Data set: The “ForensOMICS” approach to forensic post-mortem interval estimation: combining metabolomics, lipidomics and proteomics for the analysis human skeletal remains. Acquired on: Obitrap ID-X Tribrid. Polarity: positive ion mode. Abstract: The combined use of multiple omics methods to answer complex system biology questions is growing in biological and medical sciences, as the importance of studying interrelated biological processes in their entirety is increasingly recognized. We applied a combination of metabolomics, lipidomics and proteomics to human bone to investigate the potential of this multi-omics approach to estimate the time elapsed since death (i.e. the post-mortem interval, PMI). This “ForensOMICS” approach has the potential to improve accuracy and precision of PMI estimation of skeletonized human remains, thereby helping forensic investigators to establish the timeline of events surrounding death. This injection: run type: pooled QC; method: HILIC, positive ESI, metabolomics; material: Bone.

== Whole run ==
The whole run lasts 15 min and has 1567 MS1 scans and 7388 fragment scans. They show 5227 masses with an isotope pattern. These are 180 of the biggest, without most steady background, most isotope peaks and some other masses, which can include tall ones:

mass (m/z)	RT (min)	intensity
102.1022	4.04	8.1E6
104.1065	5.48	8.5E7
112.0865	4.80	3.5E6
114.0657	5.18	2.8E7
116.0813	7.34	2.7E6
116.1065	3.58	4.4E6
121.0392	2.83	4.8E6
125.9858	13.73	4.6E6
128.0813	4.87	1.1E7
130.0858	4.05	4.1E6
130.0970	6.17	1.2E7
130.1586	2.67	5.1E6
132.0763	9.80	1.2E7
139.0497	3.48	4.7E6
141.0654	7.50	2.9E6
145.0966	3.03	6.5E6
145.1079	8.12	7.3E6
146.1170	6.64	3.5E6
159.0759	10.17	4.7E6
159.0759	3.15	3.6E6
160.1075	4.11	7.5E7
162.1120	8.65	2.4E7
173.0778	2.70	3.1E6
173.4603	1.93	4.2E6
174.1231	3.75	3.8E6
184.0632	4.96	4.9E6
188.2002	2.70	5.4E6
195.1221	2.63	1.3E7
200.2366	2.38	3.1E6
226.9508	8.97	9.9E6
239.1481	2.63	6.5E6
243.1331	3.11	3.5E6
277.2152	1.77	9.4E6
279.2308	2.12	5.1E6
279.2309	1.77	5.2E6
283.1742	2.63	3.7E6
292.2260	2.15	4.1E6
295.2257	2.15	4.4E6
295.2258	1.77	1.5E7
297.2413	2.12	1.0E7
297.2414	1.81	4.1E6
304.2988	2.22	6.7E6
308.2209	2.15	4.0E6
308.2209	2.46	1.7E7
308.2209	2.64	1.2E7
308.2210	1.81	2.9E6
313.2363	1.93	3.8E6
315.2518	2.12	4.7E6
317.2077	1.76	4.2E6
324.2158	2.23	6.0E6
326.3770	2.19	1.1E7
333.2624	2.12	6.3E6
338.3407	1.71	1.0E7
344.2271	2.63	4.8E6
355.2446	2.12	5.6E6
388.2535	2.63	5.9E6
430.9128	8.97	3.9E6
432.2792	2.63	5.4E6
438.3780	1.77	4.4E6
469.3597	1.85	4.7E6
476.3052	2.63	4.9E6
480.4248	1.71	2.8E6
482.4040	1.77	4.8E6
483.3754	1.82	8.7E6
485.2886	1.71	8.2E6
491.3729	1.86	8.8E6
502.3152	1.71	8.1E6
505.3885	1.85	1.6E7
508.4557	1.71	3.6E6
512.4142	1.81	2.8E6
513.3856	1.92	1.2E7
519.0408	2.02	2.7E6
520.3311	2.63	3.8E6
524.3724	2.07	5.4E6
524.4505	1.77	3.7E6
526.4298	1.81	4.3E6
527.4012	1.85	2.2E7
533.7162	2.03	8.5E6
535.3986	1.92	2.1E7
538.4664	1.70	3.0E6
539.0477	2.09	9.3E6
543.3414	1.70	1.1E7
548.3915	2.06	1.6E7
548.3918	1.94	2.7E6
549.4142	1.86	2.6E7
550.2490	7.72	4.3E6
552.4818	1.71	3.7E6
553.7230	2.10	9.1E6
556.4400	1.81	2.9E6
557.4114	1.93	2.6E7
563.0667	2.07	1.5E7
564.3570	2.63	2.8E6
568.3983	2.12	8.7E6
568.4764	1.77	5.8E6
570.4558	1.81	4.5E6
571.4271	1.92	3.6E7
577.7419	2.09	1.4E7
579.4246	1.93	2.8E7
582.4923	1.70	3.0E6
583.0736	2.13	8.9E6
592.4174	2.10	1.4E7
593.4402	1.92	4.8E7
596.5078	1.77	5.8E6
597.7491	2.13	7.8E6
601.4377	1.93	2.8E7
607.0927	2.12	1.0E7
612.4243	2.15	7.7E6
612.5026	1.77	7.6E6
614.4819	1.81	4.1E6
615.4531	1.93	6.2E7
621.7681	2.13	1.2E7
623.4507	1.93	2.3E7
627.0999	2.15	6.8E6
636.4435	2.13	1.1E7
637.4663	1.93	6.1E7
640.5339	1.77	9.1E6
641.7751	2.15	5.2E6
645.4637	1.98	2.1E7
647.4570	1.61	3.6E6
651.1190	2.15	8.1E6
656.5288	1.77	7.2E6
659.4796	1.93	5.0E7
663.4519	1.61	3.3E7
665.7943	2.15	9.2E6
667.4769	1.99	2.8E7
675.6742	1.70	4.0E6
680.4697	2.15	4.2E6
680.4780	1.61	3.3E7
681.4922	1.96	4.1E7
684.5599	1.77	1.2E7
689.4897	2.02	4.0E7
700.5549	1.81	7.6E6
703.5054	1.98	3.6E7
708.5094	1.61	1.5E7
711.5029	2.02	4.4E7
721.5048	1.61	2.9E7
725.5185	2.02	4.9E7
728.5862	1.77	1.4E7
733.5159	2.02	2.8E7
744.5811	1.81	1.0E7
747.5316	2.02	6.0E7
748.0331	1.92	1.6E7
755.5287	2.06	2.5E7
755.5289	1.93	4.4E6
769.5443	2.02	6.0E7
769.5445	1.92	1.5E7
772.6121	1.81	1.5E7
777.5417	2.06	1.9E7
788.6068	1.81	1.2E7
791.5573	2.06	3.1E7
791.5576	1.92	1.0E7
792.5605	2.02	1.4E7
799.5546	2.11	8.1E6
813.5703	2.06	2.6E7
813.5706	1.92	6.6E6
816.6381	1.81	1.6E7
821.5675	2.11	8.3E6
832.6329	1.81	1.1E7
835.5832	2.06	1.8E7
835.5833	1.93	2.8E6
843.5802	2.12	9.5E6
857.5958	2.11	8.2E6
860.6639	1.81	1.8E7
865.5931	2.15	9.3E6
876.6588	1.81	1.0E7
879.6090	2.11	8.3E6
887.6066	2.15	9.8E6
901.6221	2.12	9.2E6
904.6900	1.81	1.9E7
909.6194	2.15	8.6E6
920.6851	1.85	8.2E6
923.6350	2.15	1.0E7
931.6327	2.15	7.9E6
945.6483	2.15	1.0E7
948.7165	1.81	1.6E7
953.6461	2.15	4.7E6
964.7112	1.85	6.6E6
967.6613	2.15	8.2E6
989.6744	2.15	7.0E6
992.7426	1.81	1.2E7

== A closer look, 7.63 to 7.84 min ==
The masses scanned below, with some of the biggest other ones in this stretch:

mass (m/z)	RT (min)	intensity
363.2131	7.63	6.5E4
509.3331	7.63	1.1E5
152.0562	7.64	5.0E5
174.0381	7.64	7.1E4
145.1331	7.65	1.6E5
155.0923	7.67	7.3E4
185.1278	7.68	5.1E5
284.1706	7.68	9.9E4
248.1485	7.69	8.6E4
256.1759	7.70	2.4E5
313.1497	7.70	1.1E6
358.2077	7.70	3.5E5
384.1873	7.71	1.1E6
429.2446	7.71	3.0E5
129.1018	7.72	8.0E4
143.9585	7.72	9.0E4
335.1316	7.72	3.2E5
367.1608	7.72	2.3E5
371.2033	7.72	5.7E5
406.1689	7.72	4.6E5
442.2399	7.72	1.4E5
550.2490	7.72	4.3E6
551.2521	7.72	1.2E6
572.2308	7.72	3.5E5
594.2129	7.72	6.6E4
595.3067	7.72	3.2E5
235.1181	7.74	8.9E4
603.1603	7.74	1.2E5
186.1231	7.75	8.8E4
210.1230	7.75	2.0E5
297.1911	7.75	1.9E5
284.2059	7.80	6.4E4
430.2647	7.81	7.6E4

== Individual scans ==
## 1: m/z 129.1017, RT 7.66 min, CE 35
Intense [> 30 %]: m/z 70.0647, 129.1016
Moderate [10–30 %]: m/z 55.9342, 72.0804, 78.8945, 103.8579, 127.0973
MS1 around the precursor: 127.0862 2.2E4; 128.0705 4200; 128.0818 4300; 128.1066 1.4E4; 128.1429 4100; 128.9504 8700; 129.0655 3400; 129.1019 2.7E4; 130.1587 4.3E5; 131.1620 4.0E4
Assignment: Ion formula C6H13N2O+; adduct and structure open. May be an in-source fragment.
Annotated peaks:
  70.0647 C4H8N+ loss of C2H5NO
  72.0804 C4H10N+ loss of C2H3NO

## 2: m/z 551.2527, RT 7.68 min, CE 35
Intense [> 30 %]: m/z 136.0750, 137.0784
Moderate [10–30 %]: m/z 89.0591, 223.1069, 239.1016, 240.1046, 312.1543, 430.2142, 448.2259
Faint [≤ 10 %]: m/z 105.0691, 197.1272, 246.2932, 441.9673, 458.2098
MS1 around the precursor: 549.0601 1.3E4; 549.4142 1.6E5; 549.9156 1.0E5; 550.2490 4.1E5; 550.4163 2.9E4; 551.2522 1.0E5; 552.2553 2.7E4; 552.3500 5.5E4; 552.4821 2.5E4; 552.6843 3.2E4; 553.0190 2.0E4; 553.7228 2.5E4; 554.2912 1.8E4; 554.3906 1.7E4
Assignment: Ion C25H36N5O9+, likely [M+H]+ of C25H35N5O9; structure open. Likely class: Polypeptides. What was isolated is the M+1 isotope of that ion.

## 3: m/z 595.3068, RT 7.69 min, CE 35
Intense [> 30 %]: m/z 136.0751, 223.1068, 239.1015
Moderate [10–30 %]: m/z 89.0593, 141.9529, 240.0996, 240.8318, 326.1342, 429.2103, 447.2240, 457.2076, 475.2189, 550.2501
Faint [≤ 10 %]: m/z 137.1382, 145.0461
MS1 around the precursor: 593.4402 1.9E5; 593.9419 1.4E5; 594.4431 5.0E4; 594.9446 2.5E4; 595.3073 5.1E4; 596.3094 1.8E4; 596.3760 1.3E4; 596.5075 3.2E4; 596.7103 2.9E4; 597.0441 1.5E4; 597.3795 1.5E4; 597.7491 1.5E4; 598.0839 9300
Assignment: Ion C27H43N6O9+, likely [M+NH4]+ of C27H39N5O9; structure open. Likely class: Polypeptides.
Annotated peaks:
  89.0593 C4H9O2+
  136.0751 C8H10NO+
  223.1068 C11H15N2O3+
  239.1015 C11H15N2O4+
  240.0996 C13H12N4O+•
  326.1342 C16H22O7+•

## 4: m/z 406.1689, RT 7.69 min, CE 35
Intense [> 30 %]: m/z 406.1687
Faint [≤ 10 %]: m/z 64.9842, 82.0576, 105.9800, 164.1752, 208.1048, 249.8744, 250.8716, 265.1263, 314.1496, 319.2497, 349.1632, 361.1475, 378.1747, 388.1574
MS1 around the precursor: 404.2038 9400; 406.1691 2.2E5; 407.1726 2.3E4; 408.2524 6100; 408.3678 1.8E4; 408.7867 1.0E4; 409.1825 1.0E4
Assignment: Ion C16H25N5NaO6+, likely [M+Na]+ of C16H25N5O6; structure open. This ion alone may not settle the call.
Annotated peaks:
  208.1048 C8H15N3NaO2+
  265.1263 C10H18N4NaO3+
  361.1475 C15H22N4NaO5+ loss of CH3NO
  388.1574 C16H23N5NaO5+ loss of H2O
  406.1687 C16H25N5NaO6+ precursor

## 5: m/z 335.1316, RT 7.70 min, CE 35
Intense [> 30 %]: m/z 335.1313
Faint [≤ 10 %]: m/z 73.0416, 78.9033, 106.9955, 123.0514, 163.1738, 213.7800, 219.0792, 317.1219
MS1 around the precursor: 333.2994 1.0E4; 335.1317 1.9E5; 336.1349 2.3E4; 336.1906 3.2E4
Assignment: Ion formula C13H20N4NaO5+; adduct and structure open. A better scan would help confirm this.

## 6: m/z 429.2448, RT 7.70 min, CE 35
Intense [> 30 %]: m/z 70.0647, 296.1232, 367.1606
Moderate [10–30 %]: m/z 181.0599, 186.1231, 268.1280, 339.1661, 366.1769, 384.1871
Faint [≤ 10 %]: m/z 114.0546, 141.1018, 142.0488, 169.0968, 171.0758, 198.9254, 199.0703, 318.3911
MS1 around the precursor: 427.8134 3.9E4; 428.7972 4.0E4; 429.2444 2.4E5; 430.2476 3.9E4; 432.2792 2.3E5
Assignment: Mass differences fit C2H7N to 384.1871. Formula: undetermined. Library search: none.

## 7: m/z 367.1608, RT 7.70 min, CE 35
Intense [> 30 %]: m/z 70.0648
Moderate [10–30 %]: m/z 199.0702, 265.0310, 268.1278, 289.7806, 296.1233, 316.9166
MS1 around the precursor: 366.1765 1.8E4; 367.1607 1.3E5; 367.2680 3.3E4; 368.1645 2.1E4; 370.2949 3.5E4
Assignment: Best ion formula, uncertain: C16H23N4O6+. This ion alone may not settle the call.
Annotated peaks:
  70.0648 C4H8N+
  199.0702 C8H11N2O4+
  265.0310 C10H7N3O6+•
  268.1278 C12H18N3O4+ loss of C4H5NO2
  296.1233 C13H18N3O5+ loss of C3H5NO

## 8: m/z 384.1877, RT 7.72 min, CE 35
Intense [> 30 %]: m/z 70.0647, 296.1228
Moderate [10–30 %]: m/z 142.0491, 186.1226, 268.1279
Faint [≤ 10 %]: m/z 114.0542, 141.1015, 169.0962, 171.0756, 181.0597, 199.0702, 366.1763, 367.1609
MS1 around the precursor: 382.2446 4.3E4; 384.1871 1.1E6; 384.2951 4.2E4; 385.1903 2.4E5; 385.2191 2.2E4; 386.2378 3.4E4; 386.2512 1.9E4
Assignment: Elutes with scan 4, and the two masses fit one molecule, C16H25N5O6, as [M+Na]+ there and [M+H]+ here. So this ion is probably C16H26N5O6+.
Chance of each structure for C16H25N5O6 [M+H]+:
  CC(NC(=O)C1CCCN1C(=O)CNC(=O)C1CC(O)CN1C=O)C(N)=O (in silico), p=0.19
  none of these, p=0.81
Annotated peaks:
  70.0647 C4H8N+
  114.0542 C5H8NO2+
  141.1015 C7H13N2O+
  142.0491 C6H8NO3+
  169.0962 C8H13N2O2+
  171.0756 C7H11N2O3+
  181.0597 C8H9N2O3+
  186.1226 C8H16N3O2+
  199.0702 C8H11N2O4+
  268.1279 C12H18N3O4+
  296.1228 C13H18N3O5+ loss of C3H8N2O
  366.1763 C16H24N5O5+ loss of H2O

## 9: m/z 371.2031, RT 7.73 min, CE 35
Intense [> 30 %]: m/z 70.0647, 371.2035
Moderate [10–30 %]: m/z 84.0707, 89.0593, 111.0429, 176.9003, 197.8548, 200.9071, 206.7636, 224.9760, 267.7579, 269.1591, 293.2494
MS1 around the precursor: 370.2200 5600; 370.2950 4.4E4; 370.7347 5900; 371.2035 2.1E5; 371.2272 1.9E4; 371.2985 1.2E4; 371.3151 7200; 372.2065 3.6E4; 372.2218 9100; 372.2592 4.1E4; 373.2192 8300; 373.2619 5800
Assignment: Formula: undetermined. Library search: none.

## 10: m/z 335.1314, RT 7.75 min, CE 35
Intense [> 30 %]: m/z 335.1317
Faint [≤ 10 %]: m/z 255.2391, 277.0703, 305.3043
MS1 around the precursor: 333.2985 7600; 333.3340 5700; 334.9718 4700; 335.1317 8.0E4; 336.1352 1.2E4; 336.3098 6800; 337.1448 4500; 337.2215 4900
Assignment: Best ion formula, uncertain: C13H20N4NaO5+. A better scan would help confirm this.

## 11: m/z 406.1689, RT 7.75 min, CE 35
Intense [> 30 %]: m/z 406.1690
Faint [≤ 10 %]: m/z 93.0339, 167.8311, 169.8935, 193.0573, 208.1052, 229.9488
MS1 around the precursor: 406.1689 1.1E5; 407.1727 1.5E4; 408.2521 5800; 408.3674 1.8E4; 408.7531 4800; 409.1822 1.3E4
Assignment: Ion C16H25N5NaO6+, likely [M+Na]+ of C16H25N5O6; structure open. This ion alone may not settle the call.
Annotated peaks:
  93.0339 C6H5O+
  193.0573 C7H10N2NaO3+
  208.1052 C8H15N3NaO2+
  406.1690 C16H25N5NaO6+ precursor

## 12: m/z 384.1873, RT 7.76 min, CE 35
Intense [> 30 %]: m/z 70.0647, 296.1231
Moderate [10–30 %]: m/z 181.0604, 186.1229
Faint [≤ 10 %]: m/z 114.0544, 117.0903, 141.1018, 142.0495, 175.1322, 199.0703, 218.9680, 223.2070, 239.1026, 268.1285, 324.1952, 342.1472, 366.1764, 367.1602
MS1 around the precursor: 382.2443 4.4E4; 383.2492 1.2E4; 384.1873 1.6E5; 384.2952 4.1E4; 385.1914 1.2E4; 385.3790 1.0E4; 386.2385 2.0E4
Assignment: Comes out with scan 4, and the two masses fit one molecule, C16H25N5O6, as [M+Na]+ there and [M+H]+ here. The ion is then C16H26N5O6+.
Chance of each structure for C16H25N5O6 [M+H]+:
  CC(NC(=O)C1CCCN1C(=O)CNC(=O)C1CC(O)CN1C=O)C(N)=O (in silico), p=0.19
  none of these, p=0.81
Annotated peaks:
  70.0647 C4H8N+
  114.0544 C5H8NO2+
  117.0903 C6H13O2+
  141.1018 C7H13N2O+
  142.0495 C6H8NO3+
  175.1322 C9H19O3+
  181.0604 C8H9N2O3+
  186.1229 C8H16N3O2+
  199.0703 C8H11N2O4+
  268.1285 C12H18N3O4+
  296.1231 C13H18N3O5+ loss of C3H8N2O
  366.1764 C16H24N5O5+ loss of H2O
  367.1602 C16H23N4O6+ loss of NH3

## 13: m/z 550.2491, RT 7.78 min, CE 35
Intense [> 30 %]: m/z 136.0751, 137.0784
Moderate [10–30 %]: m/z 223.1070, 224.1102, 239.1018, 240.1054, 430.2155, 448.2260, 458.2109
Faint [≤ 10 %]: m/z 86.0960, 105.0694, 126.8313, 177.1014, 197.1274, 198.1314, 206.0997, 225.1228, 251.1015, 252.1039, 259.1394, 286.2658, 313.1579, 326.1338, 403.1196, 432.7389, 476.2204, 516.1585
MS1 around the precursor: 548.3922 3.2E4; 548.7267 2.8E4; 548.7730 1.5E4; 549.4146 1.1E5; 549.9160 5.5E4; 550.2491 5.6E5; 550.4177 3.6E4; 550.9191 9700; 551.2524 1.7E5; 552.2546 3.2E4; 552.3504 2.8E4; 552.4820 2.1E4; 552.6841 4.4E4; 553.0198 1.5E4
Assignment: Ion C25H36N5O9+, likely [M+H]+ of C25H35N5O9; structure open.
Annotated peaks:
  86.0960 C5H12N+
  105.0694 C8H9+
  136.0751 C8H10NO+
  177.1014 C10H13N2O+
  197.1274 C10H17N2O2+
  223.1070 C11H15N2O3+
  225.1228 C11H17N2O3+
  239.1018 C11H15N2O4+
  251.1015 C12H15N2O4+
  259.1394 C10H19N4O4+
  326.1338 C14H20N3O6+
  430.2155 C19H32N3O8+
  458.2109 C20H32N3O9+ loss of C5H4N2

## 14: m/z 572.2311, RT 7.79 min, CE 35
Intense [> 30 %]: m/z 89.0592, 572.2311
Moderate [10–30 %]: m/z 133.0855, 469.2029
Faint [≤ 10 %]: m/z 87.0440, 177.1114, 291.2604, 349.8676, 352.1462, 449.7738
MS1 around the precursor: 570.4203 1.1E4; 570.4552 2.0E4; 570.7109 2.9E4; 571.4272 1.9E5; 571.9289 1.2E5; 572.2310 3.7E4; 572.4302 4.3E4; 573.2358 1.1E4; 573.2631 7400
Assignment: Comes out with scan 13, and together they fit one molecule, C25H35N5O9, as [M+H]+ there and [M+Na]+ here. So this ion is probably C25H35N5NaO9+.
Annotated peaks:
  87.0440 C4H7O2+
  89.0592 C4H9O2+
  133.0855 C6H13O3+
  177.1114 C8H17O4+
  352.1462 C14H23N3NaO6+
  469.2029 C22H30N4NaO6+
  572.2311 C25H35N5NaO9+ precursor

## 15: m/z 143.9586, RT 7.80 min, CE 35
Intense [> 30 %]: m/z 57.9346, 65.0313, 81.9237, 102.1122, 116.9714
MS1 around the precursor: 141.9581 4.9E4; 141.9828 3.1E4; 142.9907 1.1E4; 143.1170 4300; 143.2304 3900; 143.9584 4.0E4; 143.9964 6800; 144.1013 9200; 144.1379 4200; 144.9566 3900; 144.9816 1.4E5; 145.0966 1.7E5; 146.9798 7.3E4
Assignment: Reads as inorganic or metal-containing ion.

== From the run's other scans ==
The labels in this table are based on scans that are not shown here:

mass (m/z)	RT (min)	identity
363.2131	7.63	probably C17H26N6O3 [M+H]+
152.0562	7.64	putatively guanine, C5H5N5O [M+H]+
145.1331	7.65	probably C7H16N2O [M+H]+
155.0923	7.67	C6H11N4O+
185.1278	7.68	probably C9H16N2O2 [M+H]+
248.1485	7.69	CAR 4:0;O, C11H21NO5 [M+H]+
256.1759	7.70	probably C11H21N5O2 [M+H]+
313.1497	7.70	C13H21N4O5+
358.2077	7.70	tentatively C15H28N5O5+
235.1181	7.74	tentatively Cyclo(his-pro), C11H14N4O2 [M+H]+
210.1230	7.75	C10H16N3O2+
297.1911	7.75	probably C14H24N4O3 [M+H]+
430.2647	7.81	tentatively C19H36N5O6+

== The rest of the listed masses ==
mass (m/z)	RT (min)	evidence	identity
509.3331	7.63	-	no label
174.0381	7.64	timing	probably [M+Na]+ of the molecule that gives 152.0562 (putatively guanine)
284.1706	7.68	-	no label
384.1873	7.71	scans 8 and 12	probably C16H25N5O6 [M+H]+
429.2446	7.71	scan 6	no label
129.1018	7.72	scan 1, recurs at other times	C6H13N2O+ (perhaps background, or a peak's tail)
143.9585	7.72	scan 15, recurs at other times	probably an inorganic or metal-containing ion (perhaps background, or a peak's tail)
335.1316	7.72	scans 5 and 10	probably C13H20N4NaO5+
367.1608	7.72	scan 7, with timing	probably [M+H-NH3]+ of the molecule that gives 384.1873 (C16H25N5O6)
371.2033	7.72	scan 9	no label
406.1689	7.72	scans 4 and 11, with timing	probably [M+Na]+ of the molecule that gives 384.1873 (C16H25N5O6)
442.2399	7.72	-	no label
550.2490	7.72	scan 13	probably C25H35N5O9 [M+H]+
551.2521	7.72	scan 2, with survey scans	probably an isotope peak of 550.2490
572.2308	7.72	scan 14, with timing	probably [M+Na]+ of the molecule that gives 550.2490 (C25H35N5O9)
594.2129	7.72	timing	probably [M+2Na-H]+ of the molecule that gives 550.2490 (C25H35N5O9)
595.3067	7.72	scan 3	probably C27H39N5O9 [M+NH4]+
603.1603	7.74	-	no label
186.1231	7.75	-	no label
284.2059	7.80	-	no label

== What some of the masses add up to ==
- At 7.64 min, 2 masses probably come from one molecule, putatively guanine (C5H5N5O): 152.0562 [M+H]+ and 174.0381 [M+Na]+.
- At 7.71 min, 3 masses probably come from one molecule, C16H25N5O6: 384.1873 [M+H]+, 406.1689 [M+Na]+ and 367.1608 [M+H-NH3]+.
- At 7.72 min, 3 masses probably come from one molecule, C25H35N5O9: 550.2490 [M+H]+, 572.2308 [M+Na]+ and 594.2129 [M+2Na-H]+.